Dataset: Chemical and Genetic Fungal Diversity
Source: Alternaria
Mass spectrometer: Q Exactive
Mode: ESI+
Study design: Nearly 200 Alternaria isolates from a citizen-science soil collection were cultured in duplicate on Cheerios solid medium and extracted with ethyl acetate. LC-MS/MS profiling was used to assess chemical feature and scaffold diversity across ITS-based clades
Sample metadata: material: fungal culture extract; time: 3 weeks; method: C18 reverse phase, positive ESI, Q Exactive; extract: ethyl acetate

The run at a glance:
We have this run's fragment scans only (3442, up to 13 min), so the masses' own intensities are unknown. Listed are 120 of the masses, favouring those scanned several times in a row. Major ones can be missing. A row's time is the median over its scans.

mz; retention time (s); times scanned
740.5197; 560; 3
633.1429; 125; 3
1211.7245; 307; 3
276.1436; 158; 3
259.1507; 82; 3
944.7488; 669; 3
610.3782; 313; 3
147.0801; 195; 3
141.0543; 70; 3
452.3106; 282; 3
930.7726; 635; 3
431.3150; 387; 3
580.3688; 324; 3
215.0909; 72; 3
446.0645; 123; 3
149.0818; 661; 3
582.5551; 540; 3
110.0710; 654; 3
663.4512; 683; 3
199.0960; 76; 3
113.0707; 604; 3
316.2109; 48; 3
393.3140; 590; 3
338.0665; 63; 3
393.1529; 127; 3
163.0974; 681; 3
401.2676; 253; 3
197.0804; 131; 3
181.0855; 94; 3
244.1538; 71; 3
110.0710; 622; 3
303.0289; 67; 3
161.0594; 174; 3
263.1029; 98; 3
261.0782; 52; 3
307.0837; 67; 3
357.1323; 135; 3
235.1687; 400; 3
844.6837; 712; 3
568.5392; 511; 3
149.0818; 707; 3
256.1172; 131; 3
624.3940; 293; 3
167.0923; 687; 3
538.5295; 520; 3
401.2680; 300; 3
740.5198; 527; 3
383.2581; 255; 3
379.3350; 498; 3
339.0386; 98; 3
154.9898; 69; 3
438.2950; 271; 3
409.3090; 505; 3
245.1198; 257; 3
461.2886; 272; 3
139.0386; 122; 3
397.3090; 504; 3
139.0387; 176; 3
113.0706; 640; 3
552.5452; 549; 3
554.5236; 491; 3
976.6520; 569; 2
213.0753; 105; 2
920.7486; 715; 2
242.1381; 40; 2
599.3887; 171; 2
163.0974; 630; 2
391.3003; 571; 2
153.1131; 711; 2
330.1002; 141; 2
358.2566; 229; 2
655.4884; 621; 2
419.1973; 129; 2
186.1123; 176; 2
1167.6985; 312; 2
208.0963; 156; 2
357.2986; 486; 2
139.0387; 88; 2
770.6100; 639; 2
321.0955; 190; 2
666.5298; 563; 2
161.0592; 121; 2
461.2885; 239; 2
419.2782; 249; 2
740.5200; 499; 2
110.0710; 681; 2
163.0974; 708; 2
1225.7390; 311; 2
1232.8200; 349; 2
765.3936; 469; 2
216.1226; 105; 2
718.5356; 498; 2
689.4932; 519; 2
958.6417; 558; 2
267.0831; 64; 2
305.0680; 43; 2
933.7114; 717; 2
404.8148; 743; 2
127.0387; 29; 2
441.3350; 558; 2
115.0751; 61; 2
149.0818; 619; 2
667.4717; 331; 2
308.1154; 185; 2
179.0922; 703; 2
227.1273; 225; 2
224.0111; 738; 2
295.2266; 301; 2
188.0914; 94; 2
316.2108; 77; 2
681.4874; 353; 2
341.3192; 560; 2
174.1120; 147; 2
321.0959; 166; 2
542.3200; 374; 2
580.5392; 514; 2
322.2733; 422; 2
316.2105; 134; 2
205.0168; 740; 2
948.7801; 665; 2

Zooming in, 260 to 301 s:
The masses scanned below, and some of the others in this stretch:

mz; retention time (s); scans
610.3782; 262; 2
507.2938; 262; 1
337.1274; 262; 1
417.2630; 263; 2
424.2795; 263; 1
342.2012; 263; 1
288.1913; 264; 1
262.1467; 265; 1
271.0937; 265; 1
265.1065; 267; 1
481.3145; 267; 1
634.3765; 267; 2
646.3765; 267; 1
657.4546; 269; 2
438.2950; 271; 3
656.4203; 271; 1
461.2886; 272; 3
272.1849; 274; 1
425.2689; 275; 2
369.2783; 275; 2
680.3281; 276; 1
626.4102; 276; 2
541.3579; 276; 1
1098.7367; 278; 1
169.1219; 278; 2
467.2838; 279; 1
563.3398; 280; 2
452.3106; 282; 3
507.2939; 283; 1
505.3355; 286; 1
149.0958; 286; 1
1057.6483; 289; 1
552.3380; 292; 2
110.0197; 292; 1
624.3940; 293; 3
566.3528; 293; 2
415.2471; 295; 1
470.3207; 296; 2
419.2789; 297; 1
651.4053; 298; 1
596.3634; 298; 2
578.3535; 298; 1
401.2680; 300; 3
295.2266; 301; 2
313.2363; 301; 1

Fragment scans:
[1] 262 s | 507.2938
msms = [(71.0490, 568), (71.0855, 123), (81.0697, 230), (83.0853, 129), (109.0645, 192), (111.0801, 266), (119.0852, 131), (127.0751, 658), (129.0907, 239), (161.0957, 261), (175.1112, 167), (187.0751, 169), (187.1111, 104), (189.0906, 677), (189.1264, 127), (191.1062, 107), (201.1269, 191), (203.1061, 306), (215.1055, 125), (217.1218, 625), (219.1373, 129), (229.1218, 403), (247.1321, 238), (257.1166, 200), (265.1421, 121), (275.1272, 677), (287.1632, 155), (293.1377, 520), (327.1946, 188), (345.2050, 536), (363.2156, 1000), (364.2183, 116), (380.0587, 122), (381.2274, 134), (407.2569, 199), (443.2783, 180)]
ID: Ion formula probably C28H43O8+. (p = 0.81).
Fragment ions:
- m/z 71.0490 C4H7O+
- m/z 71.0855 C5H11+
- m/z 81.0697 C6H9+
- m/z 83.0853 C6H11+
- m/z 109.0645 C7H9O+
- m/z 111.0801 C7H11O+
- m/z 119.0852 C9H11+
- m/z 127.0751 C7H11O2+
- m/z 129.0907 C7H13O2+
- m/z 161.0957 C11H13O+
- m/z 175.1112 C12H15O+
- m/z 187.0751 C12H11O2+
- m/z 187.1111 C13H15O+
- m/z 189.0906 C12H13O2+
- m/z 189.1264 C13H17O+
- m/z 191.1062 C12H15O2+
- m/z 201.1269 C14H17O+
- m/z 203.1061 C13H15O2+
- m/z 215.1055 C14H15O2+
- m/z 217.1218 C14H17O2+
- m/z 219.1373 C14H19O2+
- m/z 229.1218 C15H17O2+
- m/z 247.1321 C15H19O3+
- m/z 257.1166 C16H17O3+
- m/z 265.1421 C15H21O4+
- m/z 275.1272 C16H19O4+
- m/z 287.1632 C18H23O3+
- m/z 293.1377 C16H21O5+
- m/z 327.1946 C21H27O3+
- m/z 345.2050 C21H29O4+
- m/z 363.2156 C21H31O5+
- m/z 381.2274 C21H33O6+
- m/z 407.2569 C27H35O3+
- m/z 443.2783 C27H39O5+ (CH2O2 + H2O lost)

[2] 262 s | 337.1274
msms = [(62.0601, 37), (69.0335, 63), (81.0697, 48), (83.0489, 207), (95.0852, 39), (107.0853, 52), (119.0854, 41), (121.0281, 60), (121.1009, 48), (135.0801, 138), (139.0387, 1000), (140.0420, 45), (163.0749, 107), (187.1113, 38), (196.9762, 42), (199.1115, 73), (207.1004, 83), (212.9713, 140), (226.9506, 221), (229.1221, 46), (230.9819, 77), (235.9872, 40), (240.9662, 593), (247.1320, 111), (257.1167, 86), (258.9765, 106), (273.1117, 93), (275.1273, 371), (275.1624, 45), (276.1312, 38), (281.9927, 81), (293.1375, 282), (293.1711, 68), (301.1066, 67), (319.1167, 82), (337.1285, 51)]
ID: C17H21O7+; most likely C17H20O7 as [M+H]+. No structure assigned. (p = 0.87).
Fragment ions:
- m/z 69.0335 C4H5O+
- m/z 81.0697 C6H9+
- m/z 83.0489 C5H7O+
- m/z 107.0853 C8H11+
- m/z 119.0854 C9H11+
- m/z 121.0281 C7H5O2+
- m/z 135.0801 C9H11O+
- m/z 139.0387 C7H7O3+
- m/z 163.0749 C10H11O2+
- m/z 199.1115 C14H15O+
- m/z 207.1004 C12H15O3+
- m/z 229.1221 C15H17O2+
- m/z 247.1320 C15H19O3+ (C2H2O4 lost)
- m/z 257.1167 C16H17O3+ (CH4O4 lost)
- m/z 273.1117 C16H17O4+ (CH2O2 + H2O lost)
- m/z 275.1273 C16H19O4+ (CH2O3 lost)
- m/z 293.1375 C16H21O5+ (CO2 lost)
- m/z 301.1066 C17H17O5+ (2 H2O lost)
- m/z 319.1167 C17H19O6+ (H2O lost)
- m/z 337.1285 C17H21O7+ (precursor)

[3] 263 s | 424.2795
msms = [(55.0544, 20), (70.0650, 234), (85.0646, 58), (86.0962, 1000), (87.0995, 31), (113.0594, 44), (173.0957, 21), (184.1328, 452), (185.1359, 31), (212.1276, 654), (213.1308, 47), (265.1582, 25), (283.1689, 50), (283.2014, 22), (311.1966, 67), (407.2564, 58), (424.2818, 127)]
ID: C22H38N3O5+; most likely C22H37N3O5 as [M+H]+. No structure assigned. (p = 0.76).
Fragment ions:
- m/z 70.0650 C4H8N+
- m/z 85.0646 C5H9O+
- m/z 86.0962 C5H12N+
- m/z 113.0594 C6H9O2+
- m/z 184.1328 C10H18NO2+
- m/z 212.1276 C11H18NO3+
- m/z 283.1689 C19H23O2+
- m/z 311.1966 C16H27N2O4+
- m/z 424.2818 C22H38N3O5+ (precursor)

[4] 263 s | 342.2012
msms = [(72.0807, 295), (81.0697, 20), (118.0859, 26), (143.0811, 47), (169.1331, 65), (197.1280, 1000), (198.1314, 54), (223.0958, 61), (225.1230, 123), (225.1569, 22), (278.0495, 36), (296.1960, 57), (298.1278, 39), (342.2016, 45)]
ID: C16H28N3O5+; most likely C16H27N3O5 as [M+H]+. No structure assigned. (p = 0.84). Likely class: Carboxylic acids and derivatives.
Fragment ions:
- m/z 72.0807 C4H10N+
- m/z 143.0811 C6H11N2O2+
- m/z 169.1331 C9H17N2O+
- m/z 197.1280 C10H17N2O2+
- m/z 223.0958 C12H15O4+
- m/z 225.1230 C11H17N2O3+
- m/z 296.1960 C15H26N3O3+ (CH2O2 lost)
- m/z 342.2016 C16H28N3O5+ (precursor)

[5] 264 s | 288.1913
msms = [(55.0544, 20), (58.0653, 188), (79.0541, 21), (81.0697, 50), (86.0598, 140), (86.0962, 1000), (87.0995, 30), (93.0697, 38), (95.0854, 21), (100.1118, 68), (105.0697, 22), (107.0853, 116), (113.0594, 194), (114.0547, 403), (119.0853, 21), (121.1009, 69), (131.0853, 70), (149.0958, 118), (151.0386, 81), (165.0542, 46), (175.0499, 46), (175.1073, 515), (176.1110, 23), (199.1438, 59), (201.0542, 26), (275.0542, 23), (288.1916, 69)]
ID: Ion formula probably C13H26N3O4+. (p = 0.51). Likely class: Carboxylic acids and derivatives.
Fragment ions:
- m/z 58.0653 C3H8N+
- m/z 81.0697 C6H9+
- m/z 86.0598 C4H8NO+
- m/z 86.0962 C5H12N+
- m/z 100.1118 C6H14N+
- m/z 107.0853 C8H11+
- m/z 113.0594 C6H9O2+
- m/z 114.0547 C5H8NO2+
- m/z 131.0853 C10H11+
- m/z 149.0958 C10H13O+
- m/z 151.0386 C8H7O3+
- m/z 175.1073 C7H15N2O3+
- m/z 199.1438 C10H19N2O2+ (C3H7NO2 lost)
- m/z 288.1916 C13H26N3O4+ (precursor)

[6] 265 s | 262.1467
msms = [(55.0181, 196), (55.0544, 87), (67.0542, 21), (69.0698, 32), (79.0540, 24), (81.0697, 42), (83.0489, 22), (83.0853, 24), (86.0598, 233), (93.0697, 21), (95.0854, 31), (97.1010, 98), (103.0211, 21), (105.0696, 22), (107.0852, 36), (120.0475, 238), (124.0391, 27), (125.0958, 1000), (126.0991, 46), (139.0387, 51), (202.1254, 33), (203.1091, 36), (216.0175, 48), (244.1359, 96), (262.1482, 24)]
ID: C12H24NO3S+; most likely C12H23NO3S as [M+H]+. No structure assigned. (p = 0.99). Likely class: Fatty Acyls.
Fragment ions:
- m/z 55.0181 C3H3O+
- m/z 55.0544 C4H7+
- m/z 81.0697 C6H9+
- m/z 86.0598 C4H8NO+
- m/z 97.1010 C7H13+
- m/z 120.0475 C4H10NOS+
- m/z 125.0958 C8H13O+
- m/z 139.0387 C7H7O3+
- m/z 244.1359 C12H22NO2S+ (H2O lost)
- m/z 262.1482 C12H24NO3S+ (precursor)

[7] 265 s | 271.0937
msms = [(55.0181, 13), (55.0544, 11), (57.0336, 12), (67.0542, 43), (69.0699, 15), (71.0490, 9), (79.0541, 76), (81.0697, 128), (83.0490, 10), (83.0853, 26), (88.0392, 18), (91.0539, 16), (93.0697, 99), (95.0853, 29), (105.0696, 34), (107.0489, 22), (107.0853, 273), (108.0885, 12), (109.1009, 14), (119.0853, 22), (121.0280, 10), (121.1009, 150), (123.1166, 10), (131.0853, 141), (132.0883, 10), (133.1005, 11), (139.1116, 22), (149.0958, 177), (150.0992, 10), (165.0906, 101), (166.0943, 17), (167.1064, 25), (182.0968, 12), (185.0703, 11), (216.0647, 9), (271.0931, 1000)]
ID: Ion formula probably C14H16NaO4+. This ion alone may not settle the call. (p = 0.90).
Fragment ions:
- m/z 55.0181 C3H3O+
- m/z 55.0544 C4H7+
- m/z 57.0336 C3H5O+
- m/z 67.0542 C5H7+
- m/z 69.0699 C5H9+
- m/z 79.0541 C6H7+
- m/z 81.0697 C6H9+
- m/z 83.0853 C6H11+
- m/z 91.0539 C7H7+
- m/z 93.0697 C7H9+
- m/z 95.0853 C7H11+
- m/z 105.0696 C8H9+
- m/z 107.0489 C7H7O+
- m/z 107.0853 C8H11+
- m/z 109.1009 C8H13+
- m/z 119.0853 C9H11+
- m/z 131.0853 C10H11+
- m/z 133.1005 C10H13+
- m/z 149.0958 C10H13O+
- m/z 165.0906 C10H13O2+
- m/z 167.1064 C10H15O2+
- m/z 271.0931 C14H16NaO4+ (precursor)

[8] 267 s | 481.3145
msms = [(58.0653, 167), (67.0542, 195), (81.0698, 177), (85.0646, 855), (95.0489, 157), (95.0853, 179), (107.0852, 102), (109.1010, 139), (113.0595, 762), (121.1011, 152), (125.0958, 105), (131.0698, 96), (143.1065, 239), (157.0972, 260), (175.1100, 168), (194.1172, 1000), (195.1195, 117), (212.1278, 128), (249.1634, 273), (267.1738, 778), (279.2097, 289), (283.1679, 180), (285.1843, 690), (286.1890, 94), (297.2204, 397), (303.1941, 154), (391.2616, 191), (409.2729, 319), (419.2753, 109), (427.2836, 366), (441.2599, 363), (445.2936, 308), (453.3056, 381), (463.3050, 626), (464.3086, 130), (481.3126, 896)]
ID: C27H45O7+; most likely C27H44O7 as [M+H]+. No structure assigned. (p = 0.93). Likely class: Steroids and steroid derivatives.
Fragment ions:
- m/z 67.0542 C5H7+
- m/z 81.0698 C6H9+
- m/z 85.0646 C5H9O+
- m/z 95.0489 C6H7O+
- m/z 95.0853 C7H11+
- m/z 107.0852 C8H11+
- m/z 109.1010 C8H13+
- m/z 113.0595 C6H9O2+
- m/z 125.0958 C8H13O+
- m/z 131.0698 C6H11O3+
- m/z 143.1065 C8H15O2+
- m/z 249.1634 C19H21+
- m/z 303.1941 C19H27O3+
- m/z 391.2616 C27H35O2+
- m/z 409.2729 C27H37O3+
- m/z 427.2836 C27H39O4+ (3 H2O lost)
- m/z 445.2936 C27H41O5+ (2 H2O lost)
- m/z 463.3050 C27H43O6+ (H2O lost)
- m/z 481.3126 C27H45O7+ (precursor)

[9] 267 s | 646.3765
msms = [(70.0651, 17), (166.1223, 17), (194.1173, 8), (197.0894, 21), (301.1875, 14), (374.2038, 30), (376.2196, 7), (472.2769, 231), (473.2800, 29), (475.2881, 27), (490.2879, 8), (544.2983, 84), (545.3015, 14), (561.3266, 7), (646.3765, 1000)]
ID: C31H53N5NaO8+; most likely C31H53N5O8 as [M+Na]+. No structure assigned. (p = 0.99). Likely class: Peptidomimetics.
Fragment ions:
- m/z 70.0651 C4H8N+
- m/z 166.1223 C10H16NO+
- m/z 197.0894 C7H14N2NaO3+
- m/z 301.1875 C16H26N2NaO2+
- m/z 475.2881 C23H40N4NaO5+
- m/z 544.2983 C27H43N3NaO7+
- m/z 646.3765 C31H53N5NaO8+ (precursor)

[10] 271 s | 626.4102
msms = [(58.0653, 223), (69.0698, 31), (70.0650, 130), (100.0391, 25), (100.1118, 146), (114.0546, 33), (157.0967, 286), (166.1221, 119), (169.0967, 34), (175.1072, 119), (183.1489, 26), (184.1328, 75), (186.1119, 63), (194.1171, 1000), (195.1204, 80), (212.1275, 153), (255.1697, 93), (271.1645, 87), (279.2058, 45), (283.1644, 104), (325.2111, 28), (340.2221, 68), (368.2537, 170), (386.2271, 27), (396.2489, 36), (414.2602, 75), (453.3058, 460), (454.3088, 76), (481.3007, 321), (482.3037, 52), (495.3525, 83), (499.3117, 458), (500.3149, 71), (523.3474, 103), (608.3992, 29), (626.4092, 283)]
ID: C31H56N5O8+; most likely C31H55N5O8 as [M+H]+. No structure assigned. (p = 0.99). Likely class: Peptidomimetics.
Fragment ions:
- m/z 58.0653 C3H8N+
- m/z 70.0650 C4H8N+
- m/z 100.1118 C6H14N+
- m/z 157.0967 C7H13N2O2+
- m/z 166.1221 C10H16NO+
- m/z 175.1072 C7H15N2O3+
- m/z 184.1328 C10H18NO2+
- m/z 186.1119 C9H16NO3+
- m/z 194.1171 C11H16NO2+
- m/z 212.1275 C11H18NO3+
- m/z 255.1697 C13H23N2O3+
- m/z 271.1645 C13H23N2O4+
- m/z 279.2058 C16H27N2O2+
- m/z 283.1644 C14H23N2O4+
- m/z 340.2221 C17H30N3O4+
- m/z 368.2537 C19H34N3O4+
- m/z 453.3058 C23H41N4O5+
- m/z 481.3007 C24H41N4O6+
- m/z 495.3525 C26H47N4O5+
- m/z 499.3117 C24H43N4O7+
- m/z 523.3474 C27H47N4O6+
- m/z 626.4092 C31H56N5O8+ (precursor)

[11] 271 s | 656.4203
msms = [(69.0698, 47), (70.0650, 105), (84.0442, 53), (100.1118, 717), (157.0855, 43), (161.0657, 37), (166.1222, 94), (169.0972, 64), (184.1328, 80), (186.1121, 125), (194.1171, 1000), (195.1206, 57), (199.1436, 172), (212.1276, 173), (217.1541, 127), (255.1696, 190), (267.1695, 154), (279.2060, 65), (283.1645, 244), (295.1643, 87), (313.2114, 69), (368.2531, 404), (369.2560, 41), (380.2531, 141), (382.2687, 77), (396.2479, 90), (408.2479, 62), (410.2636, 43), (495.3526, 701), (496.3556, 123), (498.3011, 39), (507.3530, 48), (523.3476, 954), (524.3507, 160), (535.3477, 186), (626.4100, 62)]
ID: Formula candidates: C32H58N5O9+, score 0.16. Fragments with one fitting formula: 169.0972 C8H13N2O2+, 166.1222 C10H16NO+, 100.1118 C6H14N+, 84.0442 C4H6NO+, 70.0650 C4H8N+.

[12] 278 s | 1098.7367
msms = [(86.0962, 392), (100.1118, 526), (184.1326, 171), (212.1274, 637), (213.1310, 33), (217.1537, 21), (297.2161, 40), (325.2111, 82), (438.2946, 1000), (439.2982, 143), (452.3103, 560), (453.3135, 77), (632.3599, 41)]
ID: Ion formula probably C54H100N9O14+. This ion alone may not settle the call. (p = 0.84).
Fragment ions:
- m/z 86.0962 C5H12N+
- m/z 100.1118 C6H14N+
- m/z 184.1326 C10H18NO2+
- m/z 212.1274 C11H18NO3+
- m/z 325.2111 C17H29N2O4+
- m/z 438.2946 C23H40N3O5+
- m/z 452.3103 C24H42N3O5+

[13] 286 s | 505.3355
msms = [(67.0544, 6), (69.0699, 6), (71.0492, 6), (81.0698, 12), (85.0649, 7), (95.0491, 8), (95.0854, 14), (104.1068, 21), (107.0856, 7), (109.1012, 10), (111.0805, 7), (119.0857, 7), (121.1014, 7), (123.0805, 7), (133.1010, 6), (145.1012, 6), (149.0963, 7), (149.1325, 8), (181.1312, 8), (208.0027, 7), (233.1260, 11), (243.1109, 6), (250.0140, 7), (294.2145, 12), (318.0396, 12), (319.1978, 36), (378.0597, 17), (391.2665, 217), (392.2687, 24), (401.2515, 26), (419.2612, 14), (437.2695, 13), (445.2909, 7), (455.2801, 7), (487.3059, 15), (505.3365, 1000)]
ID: Ion formula probably C25H46N4NaO5+. (p = 0.56).
Fragment ions:
- m/z 81.0698 C6H9+
- m/z 95.0854 C7H11+
- m/z 104.1068 C5H14NO+
- m/z 109.1012 C8H13+
- m/z 233.1260 C11H18N2NaO2+
- m/z 294.2145 C14H29N3NaO2+
- m/z 391.2665 C19H36N4NaO3+
- m/z 401.2515 C20H34N4NaO3+
- m/z 419.2612 C20H36N4NaO4+ (C5H10O lost)
- m/z 505.3365 C25H46N4NaO5+ (precursor)

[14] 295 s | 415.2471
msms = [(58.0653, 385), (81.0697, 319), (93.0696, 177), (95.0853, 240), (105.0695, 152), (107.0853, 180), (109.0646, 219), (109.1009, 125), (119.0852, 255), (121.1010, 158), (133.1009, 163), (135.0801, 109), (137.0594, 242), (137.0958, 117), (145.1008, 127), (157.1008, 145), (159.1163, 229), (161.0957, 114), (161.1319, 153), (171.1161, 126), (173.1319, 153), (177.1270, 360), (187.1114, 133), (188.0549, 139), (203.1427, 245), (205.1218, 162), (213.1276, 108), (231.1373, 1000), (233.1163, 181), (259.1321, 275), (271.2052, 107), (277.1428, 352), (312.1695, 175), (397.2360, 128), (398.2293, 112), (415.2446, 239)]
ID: Precursor loses H2O to 397.2360. Fragments with one fitting formula: 173.1319 C13H17+, 171.1161 C13H15+, 161.1319 C12H17+, 159.1163 C12H15+, 157.1008 C12H13+, 145.1008 C11H13+, 137.0958 C9H13O+, 137.0594 C8H9O2+, 135.0801 C9H11O+, 133.1009 C10H13+, 119.0852 C9H11+, 109.1009 C8H13+, 109.0646 C7H9O+, 107.0853 C8H11+, 105.0695 C8H9+, 95.0853 C7H11+, 93.0696 C7H9+, 81.0697 C6H9+, 58.0653 C3H8N+.

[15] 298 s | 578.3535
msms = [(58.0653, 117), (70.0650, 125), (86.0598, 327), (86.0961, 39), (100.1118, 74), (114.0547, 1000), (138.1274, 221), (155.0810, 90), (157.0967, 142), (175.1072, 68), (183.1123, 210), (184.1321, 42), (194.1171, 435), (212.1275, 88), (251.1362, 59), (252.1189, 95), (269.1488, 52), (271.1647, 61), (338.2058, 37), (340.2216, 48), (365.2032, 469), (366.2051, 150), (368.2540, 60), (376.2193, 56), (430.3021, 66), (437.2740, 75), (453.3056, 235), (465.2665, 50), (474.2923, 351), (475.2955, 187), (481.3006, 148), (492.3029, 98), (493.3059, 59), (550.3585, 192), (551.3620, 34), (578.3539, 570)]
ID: C29H48N5O7+; most likely C29H47N5O7 as [M+H]+. No structure assigned. (p = 0.80). Likely class: Peptidomimetics.
Fragment ions:
- m/z 58.0653 C3H8N+
- m/z 70.0650 C4H8N+
- m/z 86.0598 C4H8NO+
- m/z 100.1118 C6H14N+
- m/z 114.0547 C5H8NO2+
- m/z 138.1274 C9H16N+
- m/z 155.0810 C7H11N2O2+
- m/z 157.0967 C7H13N2O2+
- m/z 175.1072 C7H15N2O3+
- m/z 183.1123 C9H15N2O2+
- m/z 184.1321 C10H18NO2+
- m/z 194.1171 C11H16NO2+
- m/z 212.1275 C11H18NO3+
- m/z 252.1189 C8H18N3O6+
- m/z 269.1488 C13H21N2O4+
- m/z 271.1647 C13H23N2O4+
- m/z 340.2216 C17H30N3O4+
- m/z 365.2032 C14H29N4O7+
- m/z 368.2540 C19H34N3O4+
- m/z 430.3021 C20H40N5O5+
- m/z 437.2740 C22H37N4O5+
- m/z 453.3056 C23H41N4O5+
- m/z 474.2923 C21H40N5O7+
- m/z 481.3006 C24H41N4O6+ (C5H7NO lost)
- m/z 550.3585 C28H48N5O6+ (CO lost)
- m/z 578.3539 C29H48N5O7+ (precursor)

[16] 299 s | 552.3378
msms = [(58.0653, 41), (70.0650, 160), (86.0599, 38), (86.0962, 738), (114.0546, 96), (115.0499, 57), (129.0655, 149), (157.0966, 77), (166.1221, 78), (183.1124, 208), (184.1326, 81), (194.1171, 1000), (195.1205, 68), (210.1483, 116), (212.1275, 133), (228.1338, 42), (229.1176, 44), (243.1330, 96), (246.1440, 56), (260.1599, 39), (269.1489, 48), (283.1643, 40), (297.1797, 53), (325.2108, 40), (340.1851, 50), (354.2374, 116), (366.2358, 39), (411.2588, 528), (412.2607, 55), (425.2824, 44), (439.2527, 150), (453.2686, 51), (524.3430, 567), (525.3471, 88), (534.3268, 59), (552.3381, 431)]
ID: C27H46N5O7+; most likely C27H45N5O7 as [M+H]+. No structure assigned. (p = 1.00). Likely class: Peptidomimetics.
Fragment ions:
- m/z 58.0653 C3H8N+
- m/z 70.0650 C4H8N+
- m/z 86.0962 C5H12N+
- m/z 114.0546 C5H8NO2+
- m/z 115.0499 C4H7N2O2+
- m/z 129.0655 C5H9N2O2+
- m/z 157.0966 C7H13N2O2+
- m/z 166.1221 C10H16NO+
- m/z 183.1124 C9H15N2O2+
- m/z 184.1326 C10H18NO2+
- m/z 194.1171 C11H16NO2+
- m/z 210.1483 C12H20NO2+
- m/z 212.1275 C11H18NO3+
- m/z 228.1338 C10H18N3O3+
- m/z 229.1176 C10H17N2O4+
- m/z 243.1330 C11H19N2O4+
- m/z 246.1440 C10H20N3O4+
- m/z 269.1489 C13H21N2O4+
- m/z 283.1643 C14H23N2O4+
- m/z 297.1797 C15H25N2O4+
- m/z 340.1851 C16H26N3O5+
- m/z 354.2374 C18H32N3O4+
- m/z 411.2588 C20H35N4O5+
- m/z 439.2527 C21H35N4O6+
- m/z 453.2686 C22H37N4O6+ (C5H9NO lost)
- m/z 524.3430 C26H46N5O6+ (CO lost)
- m/z 534.3268 C27H44N5O6+ (H2O lost)
- m/z 552.3381 C27H46N5O7+ (precursor)

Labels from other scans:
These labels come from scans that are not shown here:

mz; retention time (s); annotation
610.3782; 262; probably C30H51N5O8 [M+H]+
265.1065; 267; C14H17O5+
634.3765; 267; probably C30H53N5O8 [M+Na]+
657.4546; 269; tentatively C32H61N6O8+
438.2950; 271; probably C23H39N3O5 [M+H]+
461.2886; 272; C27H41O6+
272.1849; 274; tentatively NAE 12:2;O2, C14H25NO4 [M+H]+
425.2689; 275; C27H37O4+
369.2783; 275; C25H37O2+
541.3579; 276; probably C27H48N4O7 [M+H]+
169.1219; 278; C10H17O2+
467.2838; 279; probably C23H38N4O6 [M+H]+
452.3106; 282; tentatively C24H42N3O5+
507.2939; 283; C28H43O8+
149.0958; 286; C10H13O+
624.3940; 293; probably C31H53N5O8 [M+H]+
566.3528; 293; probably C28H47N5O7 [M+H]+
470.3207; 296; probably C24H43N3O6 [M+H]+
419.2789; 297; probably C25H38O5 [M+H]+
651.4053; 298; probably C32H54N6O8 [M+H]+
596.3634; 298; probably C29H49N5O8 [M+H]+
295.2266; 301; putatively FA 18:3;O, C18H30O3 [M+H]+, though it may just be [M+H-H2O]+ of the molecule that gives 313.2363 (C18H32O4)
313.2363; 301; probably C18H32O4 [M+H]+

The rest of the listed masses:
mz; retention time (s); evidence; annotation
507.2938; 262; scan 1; tentatively C28H43O8+
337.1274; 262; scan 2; probably C17H20O7 [M+H]+
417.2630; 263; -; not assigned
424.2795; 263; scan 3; probably C22H37N3O5 [M+H]+
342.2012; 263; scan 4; probably C16H27N3O5 [M+H]+
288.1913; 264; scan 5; tentatively C13H26N3O4+
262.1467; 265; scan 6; probably C12H23NO3S [M+H]+
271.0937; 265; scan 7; tentatively C14H16NaO4+
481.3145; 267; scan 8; probably C27H44O7 [M+H]+
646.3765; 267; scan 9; probably C31H53N5O8 [M+Na]+
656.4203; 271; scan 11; not assigned
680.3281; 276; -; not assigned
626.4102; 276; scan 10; probably C31H55N5O8 [M+H]+
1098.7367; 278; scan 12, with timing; probably [2M+NH4]+ of the molecule that gives 541.3579 (C27H48N4O7)
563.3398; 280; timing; probably [M+Na]+ of the molecule that gives 541.3579 (C27H48N4O7)
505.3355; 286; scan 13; tentatively C25H46N4NaO5+
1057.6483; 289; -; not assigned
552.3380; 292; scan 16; probably C27H45N5O7 [M+H]+
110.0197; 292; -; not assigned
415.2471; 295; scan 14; not assigned
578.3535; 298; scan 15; probably C29H47N5O7 [M+H]+
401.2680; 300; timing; probably [M+H-H2O]+ of the molecule that gives 419.2789 (C25H38O5)

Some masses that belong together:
- At 276 s, 3 masses probably come from one molecule, C27H48N4O7: 541.3579 [M+H]+, 563.3398 [M+Na]+ and 1098.7367 [2M+NH4]+.
- At 297 s, 2 masses probably come from one molecule, C25H38O5: 419.2789 [M+H]+ and 401.2680 [M+H-H2O]+.